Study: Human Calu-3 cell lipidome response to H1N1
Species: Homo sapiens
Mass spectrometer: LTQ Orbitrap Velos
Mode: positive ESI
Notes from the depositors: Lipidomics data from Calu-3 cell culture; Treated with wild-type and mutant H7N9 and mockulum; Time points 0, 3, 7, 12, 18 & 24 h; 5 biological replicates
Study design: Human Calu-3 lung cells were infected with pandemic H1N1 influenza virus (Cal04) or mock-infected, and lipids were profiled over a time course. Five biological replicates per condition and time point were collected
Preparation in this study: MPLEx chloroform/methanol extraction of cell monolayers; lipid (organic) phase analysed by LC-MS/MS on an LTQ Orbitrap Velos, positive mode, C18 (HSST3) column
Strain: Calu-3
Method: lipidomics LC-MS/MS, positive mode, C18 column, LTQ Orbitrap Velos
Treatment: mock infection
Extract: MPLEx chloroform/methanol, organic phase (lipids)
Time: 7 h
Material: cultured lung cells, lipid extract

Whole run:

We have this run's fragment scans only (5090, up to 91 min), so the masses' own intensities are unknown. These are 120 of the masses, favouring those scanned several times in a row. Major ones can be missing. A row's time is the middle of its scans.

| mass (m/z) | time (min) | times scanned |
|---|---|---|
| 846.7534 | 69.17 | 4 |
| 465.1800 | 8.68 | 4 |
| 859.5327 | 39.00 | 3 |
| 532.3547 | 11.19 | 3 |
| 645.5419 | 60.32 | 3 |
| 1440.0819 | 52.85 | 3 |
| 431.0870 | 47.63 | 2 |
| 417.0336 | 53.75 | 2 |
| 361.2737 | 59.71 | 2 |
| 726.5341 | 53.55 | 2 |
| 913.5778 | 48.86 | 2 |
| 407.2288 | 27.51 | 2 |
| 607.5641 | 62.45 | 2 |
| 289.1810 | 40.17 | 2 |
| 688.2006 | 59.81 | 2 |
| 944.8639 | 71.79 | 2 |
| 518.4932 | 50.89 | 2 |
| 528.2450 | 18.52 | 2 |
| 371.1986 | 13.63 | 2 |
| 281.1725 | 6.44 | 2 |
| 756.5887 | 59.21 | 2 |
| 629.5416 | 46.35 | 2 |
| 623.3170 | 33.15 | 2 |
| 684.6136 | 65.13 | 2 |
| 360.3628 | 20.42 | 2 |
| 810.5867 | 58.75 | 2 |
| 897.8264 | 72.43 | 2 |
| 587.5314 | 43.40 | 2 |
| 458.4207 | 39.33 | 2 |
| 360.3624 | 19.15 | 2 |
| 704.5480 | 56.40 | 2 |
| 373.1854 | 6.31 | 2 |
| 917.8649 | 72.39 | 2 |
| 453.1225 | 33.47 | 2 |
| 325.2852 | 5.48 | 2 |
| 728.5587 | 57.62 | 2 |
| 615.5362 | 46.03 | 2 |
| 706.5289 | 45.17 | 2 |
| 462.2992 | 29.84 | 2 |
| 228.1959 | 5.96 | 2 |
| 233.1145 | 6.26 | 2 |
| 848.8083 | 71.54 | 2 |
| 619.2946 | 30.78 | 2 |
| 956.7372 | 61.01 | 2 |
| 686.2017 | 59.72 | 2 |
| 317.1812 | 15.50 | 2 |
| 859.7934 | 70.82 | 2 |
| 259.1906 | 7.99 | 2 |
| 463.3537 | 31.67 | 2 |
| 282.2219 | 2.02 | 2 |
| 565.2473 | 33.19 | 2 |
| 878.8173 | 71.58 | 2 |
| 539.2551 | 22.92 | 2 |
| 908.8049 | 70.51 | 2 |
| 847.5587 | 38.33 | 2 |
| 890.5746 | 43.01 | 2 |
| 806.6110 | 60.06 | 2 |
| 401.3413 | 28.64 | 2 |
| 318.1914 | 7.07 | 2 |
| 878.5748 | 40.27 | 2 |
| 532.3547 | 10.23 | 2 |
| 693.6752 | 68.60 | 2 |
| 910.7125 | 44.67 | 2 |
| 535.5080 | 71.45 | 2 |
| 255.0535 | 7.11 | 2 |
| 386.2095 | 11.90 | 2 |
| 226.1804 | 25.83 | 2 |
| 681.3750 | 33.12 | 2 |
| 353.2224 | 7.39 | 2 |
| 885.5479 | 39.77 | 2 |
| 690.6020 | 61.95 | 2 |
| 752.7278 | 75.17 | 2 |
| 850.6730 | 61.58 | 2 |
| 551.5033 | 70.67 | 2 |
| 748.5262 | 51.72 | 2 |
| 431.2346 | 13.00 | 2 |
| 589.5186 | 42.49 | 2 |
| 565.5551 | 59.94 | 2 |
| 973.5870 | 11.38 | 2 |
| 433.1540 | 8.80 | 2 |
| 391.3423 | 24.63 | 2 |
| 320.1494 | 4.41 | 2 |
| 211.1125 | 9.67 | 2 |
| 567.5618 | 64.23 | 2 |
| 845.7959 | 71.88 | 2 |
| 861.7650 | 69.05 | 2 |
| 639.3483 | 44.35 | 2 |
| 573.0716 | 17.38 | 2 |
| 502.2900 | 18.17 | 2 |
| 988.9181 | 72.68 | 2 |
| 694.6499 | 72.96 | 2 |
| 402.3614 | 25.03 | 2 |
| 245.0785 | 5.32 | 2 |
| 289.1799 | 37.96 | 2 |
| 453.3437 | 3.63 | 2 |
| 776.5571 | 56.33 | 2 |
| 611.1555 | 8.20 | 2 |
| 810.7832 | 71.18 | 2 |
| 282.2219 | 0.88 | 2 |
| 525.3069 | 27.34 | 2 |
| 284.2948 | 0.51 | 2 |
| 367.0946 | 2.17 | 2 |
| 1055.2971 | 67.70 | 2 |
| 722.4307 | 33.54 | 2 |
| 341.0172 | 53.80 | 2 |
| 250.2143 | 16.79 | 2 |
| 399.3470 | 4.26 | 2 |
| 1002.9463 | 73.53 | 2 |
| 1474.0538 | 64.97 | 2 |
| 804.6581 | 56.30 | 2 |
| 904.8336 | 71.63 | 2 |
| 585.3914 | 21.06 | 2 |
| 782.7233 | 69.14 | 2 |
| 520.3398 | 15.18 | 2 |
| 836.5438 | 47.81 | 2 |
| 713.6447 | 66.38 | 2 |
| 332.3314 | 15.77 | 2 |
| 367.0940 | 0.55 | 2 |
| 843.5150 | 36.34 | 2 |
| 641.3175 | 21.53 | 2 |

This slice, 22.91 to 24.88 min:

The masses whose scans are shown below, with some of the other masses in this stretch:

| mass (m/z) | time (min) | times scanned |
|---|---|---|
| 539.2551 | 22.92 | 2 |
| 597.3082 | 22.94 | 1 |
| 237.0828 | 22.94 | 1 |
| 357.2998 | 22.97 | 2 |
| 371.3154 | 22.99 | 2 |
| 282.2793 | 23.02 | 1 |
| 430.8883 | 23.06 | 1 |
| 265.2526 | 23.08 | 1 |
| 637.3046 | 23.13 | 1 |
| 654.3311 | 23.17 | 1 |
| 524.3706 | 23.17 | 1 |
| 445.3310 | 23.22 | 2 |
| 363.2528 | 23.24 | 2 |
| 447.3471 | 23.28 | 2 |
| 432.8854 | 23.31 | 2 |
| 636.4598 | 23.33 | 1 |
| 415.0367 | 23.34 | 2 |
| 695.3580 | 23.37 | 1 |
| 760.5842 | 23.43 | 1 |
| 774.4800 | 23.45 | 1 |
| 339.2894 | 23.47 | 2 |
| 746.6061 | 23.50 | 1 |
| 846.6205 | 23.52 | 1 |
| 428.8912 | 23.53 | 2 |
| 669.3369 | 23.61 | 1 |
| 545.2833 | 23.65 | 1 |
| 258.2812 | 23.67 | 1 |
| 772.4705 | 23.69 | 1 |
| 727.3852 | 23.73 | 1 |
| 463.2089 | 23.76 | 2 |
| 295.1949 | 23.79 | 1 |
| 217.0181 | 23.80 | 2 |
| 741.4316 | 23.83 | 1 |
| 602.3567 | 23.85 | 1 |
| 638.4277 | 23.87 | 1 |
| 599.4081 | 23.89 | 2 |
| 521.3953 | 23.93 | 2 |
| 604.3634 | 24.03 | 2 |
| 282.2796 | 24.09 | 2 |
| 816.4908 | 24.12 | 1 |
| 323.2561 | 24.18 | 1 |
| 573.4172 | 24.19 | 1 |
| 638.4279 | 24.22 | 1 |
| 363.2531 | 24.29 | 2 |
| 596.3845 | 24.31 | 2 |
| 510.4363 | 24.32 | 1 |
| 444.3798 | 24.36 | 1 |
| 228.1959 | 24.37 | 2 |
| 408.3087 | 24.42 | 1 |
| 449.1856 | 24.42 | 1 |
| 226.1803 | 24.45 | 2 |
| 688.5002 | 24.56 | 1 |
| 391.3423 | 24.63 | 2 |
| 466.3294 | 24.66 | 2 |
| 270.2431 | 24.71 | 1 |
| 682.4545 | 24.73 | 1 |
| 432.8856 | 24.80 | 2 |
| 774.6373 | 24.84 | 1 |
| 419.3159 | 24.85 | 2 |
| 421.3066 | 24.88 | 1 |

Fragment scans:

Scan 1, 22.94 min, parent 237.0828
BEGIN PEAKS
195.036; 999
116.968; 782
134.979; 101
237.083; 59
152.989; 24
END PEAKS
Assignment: Reads as inorganic or metal-containing ion.

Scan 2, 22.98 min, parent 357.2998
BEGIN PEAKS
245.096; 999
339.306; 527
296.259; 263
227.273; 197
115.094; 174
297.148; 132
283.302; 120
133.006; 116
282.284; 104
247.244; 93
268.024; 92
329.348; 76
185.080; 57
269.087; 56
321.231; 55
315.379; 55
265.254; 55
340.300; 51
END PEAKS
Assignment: Ion formula probably C21H41O4+. This scan alone may not settle the call. Much of the strong signal is not assigned to this ion.

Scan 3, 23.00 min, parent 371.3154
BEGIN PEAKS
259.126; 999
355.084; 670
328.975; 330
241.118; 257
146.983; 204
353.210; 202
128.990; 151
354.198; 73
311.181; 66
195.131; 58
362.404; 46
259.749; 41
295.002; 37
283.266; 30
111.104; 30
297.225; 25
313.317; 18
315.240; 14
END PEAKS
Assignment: Ion formula C22H43O4+; adduct and structure open. This scan alone may not settle the call. Much of the strong signal is not assigned to this ion.

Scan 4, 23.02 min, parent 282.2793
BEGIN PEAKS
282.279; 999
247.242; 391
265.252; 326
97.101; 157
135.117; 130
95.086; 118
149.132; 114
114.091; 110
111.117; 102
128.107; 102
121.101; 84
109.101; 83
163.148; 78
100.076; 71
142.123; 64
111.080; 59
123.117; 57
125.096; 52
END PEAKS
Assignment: Tentatively the lipid FA 18:1 amide (C18H35NO, [M+H]+).
Assigned peaks:
  95.086 C7H11+
  97.101 C7H13+
  100.076 C5H10NO+
  109.101 C8H13+
  111.080 C7H11O+
  111.117 C8H15+
  114.091 C6H12NO+
  121.101 C9H13+
  123.117 C9H15+
  125.096 C8H13O+
  128.107 C7H14NO+
  135.117 C10H15+
  142.123 C8H16NO+
  149.132 C11H17+
  247.242 C18H31+ loss of H2O + NH3
  265.252 C18H33O+ loss of NH3
  282.279 precursor

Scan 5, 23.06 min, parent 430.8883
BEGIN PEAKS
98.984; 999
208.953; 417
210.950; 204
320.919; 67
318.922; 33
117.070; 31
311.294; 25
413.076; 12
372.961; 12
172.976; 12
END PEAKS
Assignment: Reads as inorganic or metal-containing ion.

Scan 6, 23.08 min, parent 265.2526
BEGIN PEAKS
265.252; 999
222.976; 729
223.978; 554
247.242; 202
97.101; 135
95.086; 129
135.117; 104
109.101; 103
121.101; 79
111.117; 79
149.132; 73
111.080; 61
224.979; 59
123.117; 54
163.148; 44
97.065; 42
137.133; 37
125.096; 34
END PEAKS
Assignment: Appears at about the same time as scan 4, and together they fit one molecule, C18H35NO, as [M+H]+ there and [M+H-NH3]+ here. The ion is then C18H33O+.

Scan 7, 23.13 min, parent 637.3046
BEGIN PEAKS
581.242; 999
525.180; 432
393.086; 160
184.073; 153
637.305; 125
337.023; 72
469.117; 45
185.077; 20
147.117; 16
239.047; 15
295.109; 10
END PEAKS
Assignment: Ion formula probably C33H51O8P2+. This ion alone may not settle the call.
Assigned peaks:
  337.023 C11H15O8P2+
  393.086 C15H23O8P2+
  469.117 C21H27O8P2+
  525.180 C25H35O8P2+
  581.242 C29H43O8P2+ loss of C4H8
  637.305 precursor

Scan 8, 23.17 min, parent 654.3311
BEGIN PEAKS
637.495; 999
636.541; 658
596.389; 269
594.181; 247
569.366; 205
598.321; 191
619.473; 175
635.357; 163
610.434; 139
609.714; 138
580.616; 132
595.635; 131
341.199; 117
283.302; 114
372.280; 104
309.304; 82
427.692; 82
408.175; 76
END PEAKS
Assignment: Ion formula probably C33H54NO8P2+. This scan alone may not settle the call. Much of the strong signal is not assigned to this ion.

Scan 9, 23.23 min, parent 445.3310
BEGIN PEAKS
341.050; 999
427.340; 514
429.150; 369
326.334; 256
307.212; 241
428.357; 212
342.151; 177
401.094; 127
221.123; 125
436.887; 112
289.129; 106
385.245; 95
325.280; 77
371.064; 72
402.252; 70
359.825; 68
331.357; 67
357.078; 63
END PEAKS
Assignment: Reads as siloxane background ion. This scan alone may not settle the call.

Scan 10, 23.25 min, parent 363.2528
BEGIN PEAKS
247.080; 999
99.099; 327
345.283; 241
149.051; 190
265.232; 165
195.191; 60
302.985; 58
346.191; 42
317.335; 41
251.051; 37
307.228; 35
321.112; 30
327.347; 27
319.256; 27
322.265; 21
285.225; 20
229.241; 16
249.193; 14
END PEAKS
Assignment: Ion formula probably C22H35O4+. This scan alone may not settle the call. Much of the strong signal is not assigned to this ion.

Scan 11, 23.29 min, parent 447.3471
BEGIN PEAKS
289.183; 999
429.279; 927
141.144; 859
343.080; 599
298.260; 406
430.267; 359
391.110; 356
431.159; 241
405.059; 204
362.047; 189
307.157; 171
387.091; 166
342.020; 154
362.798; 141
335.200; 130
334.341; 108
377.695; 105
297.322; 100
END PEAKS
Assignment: Ion formula probably C28H47O4+.

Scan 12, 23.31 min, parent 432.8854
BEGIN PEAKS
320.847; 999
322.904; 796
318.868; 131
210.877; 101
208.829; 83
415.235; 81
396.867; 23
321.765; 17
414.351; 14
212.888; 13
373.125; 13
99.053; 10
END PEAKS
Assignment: Reads as inorganic or metal-containing ion.

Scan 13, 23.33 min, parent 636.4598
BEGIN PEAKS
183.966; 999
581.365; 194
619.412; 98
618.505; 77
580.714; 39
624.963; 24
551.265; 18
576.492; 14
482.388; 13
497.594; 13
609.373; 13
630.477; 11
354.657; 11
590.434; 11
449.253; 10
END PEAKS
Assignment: Ion formula probably C33H67NO8P+. This scan alone may not settle the call.

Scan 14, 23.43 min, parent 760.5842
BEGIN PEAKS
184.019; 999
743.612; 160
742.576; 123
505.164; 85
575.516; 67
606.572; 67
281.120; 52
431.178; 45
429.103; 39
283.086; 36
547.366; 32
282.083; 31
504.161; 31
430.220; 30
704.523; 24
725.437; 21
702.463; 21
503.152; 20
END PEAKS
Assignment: Ion formula probably C42H83NO8P+. This scan alone may not settle the call. Much of the strong signal is not assigned to this ion.

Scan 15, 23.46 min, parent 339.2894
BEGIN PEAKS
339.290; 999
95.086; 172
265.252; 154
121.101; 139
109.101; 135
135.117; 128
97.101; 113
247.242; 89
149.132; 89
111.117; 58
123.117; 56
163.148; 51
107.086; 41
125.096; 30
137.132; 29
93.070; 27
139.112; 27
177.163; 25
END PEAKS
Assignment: Lipid MG 18:1 (C21H40O4, [M+H-H2O]+), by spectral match.
Assigned peaks:
  93.070 C7H9+
  95.086 C7H11+
  97.101 C7H13+
  107.086 C8H11+
  109.101 C8H13+
  111.117 C8H15+
  121.101 C9H13+
  123.117 C9H15+
  125.096 C8H13O+
  135.117 C10H15+
  137.132 C10H17+
  139.112 C9H15O+
  149.132 C11H17+
  163.148 C12H19+
  177.163 C13H21+
  247.242 C18H31+ loss of C3H8O3
  265.252 C18H33O+ loss of C3H6O2
  339.290 precursor

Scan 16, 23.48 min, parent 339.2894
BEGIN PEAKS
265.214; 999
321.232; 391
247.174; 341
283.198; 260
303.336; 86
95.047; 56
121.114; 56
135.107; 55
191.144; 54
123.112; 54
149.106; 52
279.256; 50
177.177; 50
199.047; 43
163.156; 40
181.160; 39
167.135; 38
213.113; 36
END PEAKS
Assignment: Ion formula C21H39O3+; adduct and structure open. This scan alone may not settle the call.

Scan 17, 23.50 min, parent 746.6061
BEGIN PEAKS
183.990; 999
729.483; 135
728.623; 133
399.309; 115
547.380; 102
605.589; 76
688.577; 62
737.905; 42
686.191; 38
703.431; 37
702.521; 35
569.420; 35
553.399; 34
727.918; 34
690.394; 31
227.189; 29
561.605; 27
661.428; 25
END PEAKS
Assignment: Ion formula probably C42H85NO7P+. Much of the strong signal is not assigned to this ion.

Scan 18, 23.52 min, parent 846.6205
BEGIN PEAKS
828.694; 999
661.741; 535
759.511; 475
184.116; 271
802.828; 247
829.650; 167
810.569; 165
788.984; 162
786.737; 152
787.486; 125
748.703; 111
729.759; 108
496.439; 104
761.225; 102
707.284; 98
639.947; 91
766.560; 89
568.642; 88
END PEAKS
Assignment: Ion formula probably C46H89NO10P+. This scan alone may not settle the call. Much of the strong signal is not assigned to this ion.

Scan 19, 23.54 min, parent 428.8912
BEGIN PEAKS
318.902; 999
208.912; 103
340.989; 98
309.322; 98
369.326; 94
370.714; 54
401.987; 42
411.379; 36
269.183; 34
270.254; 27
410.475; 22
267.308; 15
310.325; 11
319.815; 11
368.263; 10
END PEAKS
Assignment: Ion formula C9H16Cl6O4P+; adduct and structure open. This scan alone may not settle the call. Much of the strong signal is not assigned to this ion.

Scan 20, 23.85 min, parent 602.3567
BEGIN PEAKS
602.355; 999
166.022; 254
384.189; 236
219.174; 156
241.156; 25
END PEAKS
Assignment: Likely Cn1c(=O)n(Cc2cc(C(C)(C)C)c(O)c(C(C)(C)C)c2)c(=O)n(Cc2cc(C(C)(C)C)c(O)c(C(C)(C)C)c2)c1=O (C34H49N3O5, [M+Na]+).
Assigned peaks:
  166.022 C4H5N3NaO3+
  219.174 C15H23O+ from *Cc1cc(C(C)(C)C)c(O)c(C(C)(C)C)c1
  241.156 C15H22NaO+
  384.189 C19H27N3NaO4+
  602.355 precursor
Possible structures for C34H49N3O5 [M+Na]+ (probability):
  0.77 Cn1c(=O)n(Cc2cc(C(C)(C)C)c(O)c(C(C)(C)C)c2)c(=O)n(Cc2cc(C(C)(C)C)c(O)c(C(C)(C)C)c2)c1=O
  0.23 not listed

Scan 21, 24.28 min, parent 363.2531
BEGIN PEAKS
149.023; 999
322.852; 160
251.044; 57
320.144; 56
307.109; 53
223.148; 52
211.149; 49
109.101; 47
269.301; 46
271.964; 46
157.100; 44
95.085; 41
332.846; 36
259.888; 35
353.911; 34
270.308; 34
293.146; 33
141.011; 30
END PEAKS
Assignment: [M+H]+ of C22H34O4; a weak lead is Diheptyl phthalate, CCCCCCCOC(=O)c1ccccc1C(=O)OCCCCCCC or something close to it. This scan alone may not settle the call.
Assigned peaks:
  95.085 C7H11+
  109.101 C8H13+
  149.023 C8H5O3+
Possible structures for C22H34O4 [M+H]+ (probability):
  0.24 Diheptyl phthalate, CCCCCCCOC(=O)c1ccccc1C(=O)OCCCCCCC
  0.06 Diisoheptyl phthalate, CC(C)CCCCOC(=O)c1ccccc1C(=O)OCCCCC(C)C
  0.70 not listed

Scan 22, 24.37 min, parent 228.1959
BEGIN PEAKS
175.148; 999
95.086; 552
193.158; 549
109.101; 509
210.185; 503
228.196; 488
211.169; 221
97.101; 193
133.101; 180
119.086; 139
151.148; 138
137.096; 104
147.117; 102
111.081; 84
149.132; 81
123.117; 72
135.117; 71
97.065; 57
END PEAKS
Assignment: Ion formula C13H26NO2+; adduct and structure open. Likely class: Fatty Acyls.
Assigned peaks:
  95.086 C7H11+
  97.065 C6H9O+
  97.101 C7H13+
  109.101 C8H13+
  111.081 C7H11O+
  119.086 C9H11+
  123.117 C9H15+
  133.101 C10H13+
  135.117 C10H15+
  147.117 C11H15+
  149.132 C11H17+
  151.148 C11H19+ loss of C2H7NO2
  175.148 C13H19+ loss of 2 H2O + NH3
  193.158 C13H21O+ loss of H2O + NH3
  210.185 C13H24NO+ loss of H2O
  211.169 C13H23O2+ loss of NH3
  228.196 precursor

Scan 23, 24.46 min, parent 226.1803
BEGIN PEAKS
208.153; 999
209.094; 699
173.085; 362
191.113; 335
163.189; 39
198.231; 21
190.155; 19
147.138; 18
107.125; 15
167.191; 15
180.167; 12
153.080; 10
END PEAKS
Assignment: Ion formula C13H24NO2+; adduct and structure open. This scan alone may not settle the call. Much of the strong signal is not assigned to this ion.

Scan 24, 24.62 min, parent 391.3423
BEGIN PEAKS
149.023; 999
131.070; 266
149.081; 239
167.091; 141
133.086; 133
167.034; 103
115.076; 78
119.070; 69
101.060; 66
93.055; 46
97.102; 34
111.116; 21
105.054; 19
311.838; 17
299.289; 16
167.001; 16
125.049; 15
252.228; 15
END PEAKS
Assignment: Ion C22H47O5+, likely [M+H]+ of C22H46O5; structure open.

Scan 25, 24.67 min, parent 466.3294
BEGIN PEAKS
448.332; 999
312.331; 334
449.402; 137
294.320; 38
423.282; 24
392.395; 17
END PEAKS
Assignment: Ion formula probably C23H49NO6P+. Much of the strong signal is not assigned to this ion.

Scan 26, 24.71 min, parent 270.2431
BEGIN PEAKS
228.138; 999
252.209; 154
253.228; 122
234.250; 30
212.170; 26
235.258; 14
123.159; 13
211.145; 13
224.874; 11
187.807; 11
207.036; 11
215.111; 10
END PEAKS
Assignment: Ion formula C16H32NO2+; adduct and structure open. Much of the strong signal is not assigned to this ion.

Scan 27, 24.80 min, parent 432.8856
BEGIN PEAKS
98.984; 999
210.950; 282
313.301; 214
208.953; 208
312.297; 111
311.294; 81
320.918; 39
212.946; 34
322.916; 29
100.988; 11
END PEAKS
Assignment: Reads as inorganic or metal-containing ion.

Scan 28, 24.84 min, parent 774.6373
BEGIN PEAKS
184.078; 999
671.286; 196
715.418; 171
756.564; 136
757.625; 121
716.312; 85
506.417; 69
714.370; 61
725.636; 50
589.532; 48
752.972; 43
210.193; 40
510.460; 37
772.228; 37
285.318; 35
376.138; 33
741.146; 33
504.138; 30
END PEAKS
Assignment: Ion formula probably C44H89NO7P+. Much of the strong signal is not assigned to this ion.

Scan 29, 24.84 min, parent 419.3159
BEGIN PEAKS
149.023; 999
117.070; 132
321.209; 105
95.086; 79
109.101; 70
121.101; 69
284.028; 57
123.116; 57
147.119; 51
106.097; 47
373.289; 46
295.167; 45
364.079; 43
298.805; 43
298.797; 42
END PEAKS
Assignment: Ion formula C26H43O4+; adduct and structure open.
Assigned peaks:
  95.086 C7H11+
  109.101 C8H13+
  117.070 C9H9+
  121.101 C9H13+
  149.023 C8H5O3+

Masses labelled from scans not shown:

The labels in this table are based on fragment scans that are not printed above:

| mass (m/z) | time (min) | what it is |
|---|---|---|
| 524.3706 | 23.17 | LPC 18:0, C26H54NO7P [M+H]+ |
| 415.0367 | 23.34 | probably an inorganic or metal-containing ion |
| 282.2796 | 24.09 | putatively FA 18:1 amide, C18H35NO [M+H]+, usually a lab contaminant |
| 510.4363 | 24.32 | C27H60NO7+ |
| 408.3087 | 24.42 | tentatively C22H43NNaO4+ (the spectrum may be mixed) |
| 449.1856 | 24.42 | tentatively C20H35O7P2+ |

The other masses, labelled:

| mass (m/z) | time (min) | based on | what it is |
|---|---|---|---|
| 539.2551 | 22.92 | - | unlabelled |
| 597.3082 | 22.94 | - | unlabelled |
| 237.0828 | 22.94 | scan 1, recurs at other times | probably an inorganic or metal-containing ion (perhaps background, or a peak's tail) |
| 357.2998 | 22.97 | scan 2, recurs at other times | tentatively C21H41O4+ (the spectrum may be mixed) (perhaps background, or a peak's tail) |
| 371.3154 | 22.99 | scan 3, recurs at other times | probably C22H43O4+ (the spectrum may be mixed) (perhaps background, or a peak's tail) |
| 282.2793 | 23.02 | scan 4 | tentatively FA 18:1 amide, C18H35NO [M+H]+, usually a lab contaminant |
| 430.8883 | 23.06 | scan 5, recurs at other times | probably an inorganic or metal-containing ion (perhaps background, or a peak's tail) |
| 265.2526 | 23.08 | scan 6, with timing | probably [M+H-NH3]+ of the molecule that gives 282.2793 (tentatively FA 18:1 amide), usually a lab contaminant |
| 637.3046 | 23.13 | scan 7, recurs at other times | tentatively C33H51O8P2+ (perhaps background, or a peak's tail) |
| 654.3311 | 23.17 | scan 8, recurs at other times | tentatively C33H54NO8P2+ (the spectrum may be mixed) (perhaps background, or a peak's tail) |
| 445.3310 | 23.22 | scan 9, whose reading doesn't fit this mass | unlabelled |
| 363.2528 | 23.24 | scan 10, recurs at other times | tentatively C22H35O4+ (the spectrum may be mixed) (perhaps background, or a peak's tail) |
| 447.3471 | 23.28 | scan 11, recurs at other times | tentatively C28H47O4+ (perhaps background, or a peak's tail) |
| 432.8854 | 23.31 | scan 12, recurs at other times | probably an inorganic or metal-containing ion (perhaps background, or a peak's tail) |
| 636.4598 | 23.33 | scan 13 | tentatively C33H67NO8P+ |
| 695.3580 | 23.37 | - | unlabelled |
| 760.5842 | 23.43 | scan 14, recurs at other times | tentatively C42H83NO8P+ (the spectrum may be mixed) (perhaps background, or a peak's tail) |
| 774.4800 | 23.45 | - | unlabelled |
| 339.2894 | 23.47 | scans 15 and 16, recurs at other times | putatively MG 18:1, C21H40O4 [M+H-H2O]+ (perhaps background, or a peak's tail) |
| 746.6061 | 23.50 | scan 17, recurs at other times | tentatively C42H85NO7P+ (the spectrum may be mixed) (perhaps background, or a peak's tail) |
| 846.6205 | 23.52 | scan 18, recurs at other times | tentatively C46H89NO10P+ (the spectrum may be mixed) (perhaps background, or a peak's tail) |
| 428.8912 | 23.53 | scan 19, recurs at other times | probably C9H16Cl6O4P+ (the spectrum may be mixed) (perhaps background, or a peak's tail) |
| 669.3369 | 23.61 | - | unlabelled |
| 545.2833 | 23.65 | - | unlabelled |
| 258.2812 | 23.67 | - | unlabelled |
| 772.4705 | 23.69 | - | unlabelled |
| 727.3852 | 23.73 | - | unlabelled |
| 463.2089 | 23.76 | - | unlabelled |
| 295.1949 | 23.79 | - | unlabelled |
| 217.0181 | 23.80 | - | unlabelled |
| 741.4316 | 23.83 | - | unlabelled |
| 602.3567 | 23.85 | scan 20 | likely Cn1c(=O)n(Cc2cc(C(C)(C)C)c(O)c(C(C)(C)C)c2)c(=O)n(Cc2cc(C(C)(C)C)c(O)c(C(C)(C)C)c2)c1=O, C34H49N3O5 [M+Na]+, usually a lab contaminant |
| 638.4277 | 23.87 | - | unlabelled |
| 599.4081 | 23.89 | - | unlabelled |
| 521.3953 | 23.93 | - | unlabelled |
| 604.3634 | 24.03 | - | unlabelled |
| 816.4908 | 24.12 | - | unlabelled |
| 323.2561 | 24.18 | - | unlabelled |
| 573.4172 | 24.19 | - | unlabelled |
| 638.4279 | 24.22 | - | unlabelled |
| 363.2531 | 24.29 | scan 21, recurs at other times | tentatively Diheptyl phthalate or an isomer, C22H34O4 [M+H]+, usually a lab contaminant (perhaps background, or a peak's tail) |
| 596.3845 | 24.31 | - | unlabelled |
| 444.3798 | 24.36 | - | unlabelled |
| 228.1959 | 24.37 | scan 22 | C13H26NO2+ |
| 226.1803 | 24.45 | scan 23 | probably C13H24NO2+ (the spectrum may be mixed) |
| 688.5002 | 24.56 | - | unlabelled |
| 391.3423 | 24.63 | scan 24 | probably C22H46O5 [M+H]+ |
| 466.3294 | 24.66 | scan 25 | tentatively C23H49NO6P+ (the spectrum may be mixed) |
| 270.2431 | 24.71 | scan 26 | probably C16H32NO2+ (the spectrum may be mixed) |
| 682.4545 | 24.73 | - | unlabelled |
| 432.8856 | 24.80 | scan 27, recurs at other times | probably an inorganic or metal-containing ion (perhaps background, or a peak's tail) |
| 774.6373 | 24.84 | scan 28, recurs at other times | tentatively C44H89NO7P+ (the spectrum may be mixed) (perhaps background, or a peak's tail) |
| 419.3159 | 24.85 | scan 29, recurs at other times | C26H43O4+ (perhaps background, or a peak's tail) |
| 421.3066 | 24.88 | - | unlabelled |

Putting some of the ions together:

- At 23.02 min, 2 masses probably come from one molecule, tentatively FA 18:1 amide (C18H35NO), usually a lab contaminant: 282.2793 [M+H]+ and 265.2526 [M+H-NH3]+.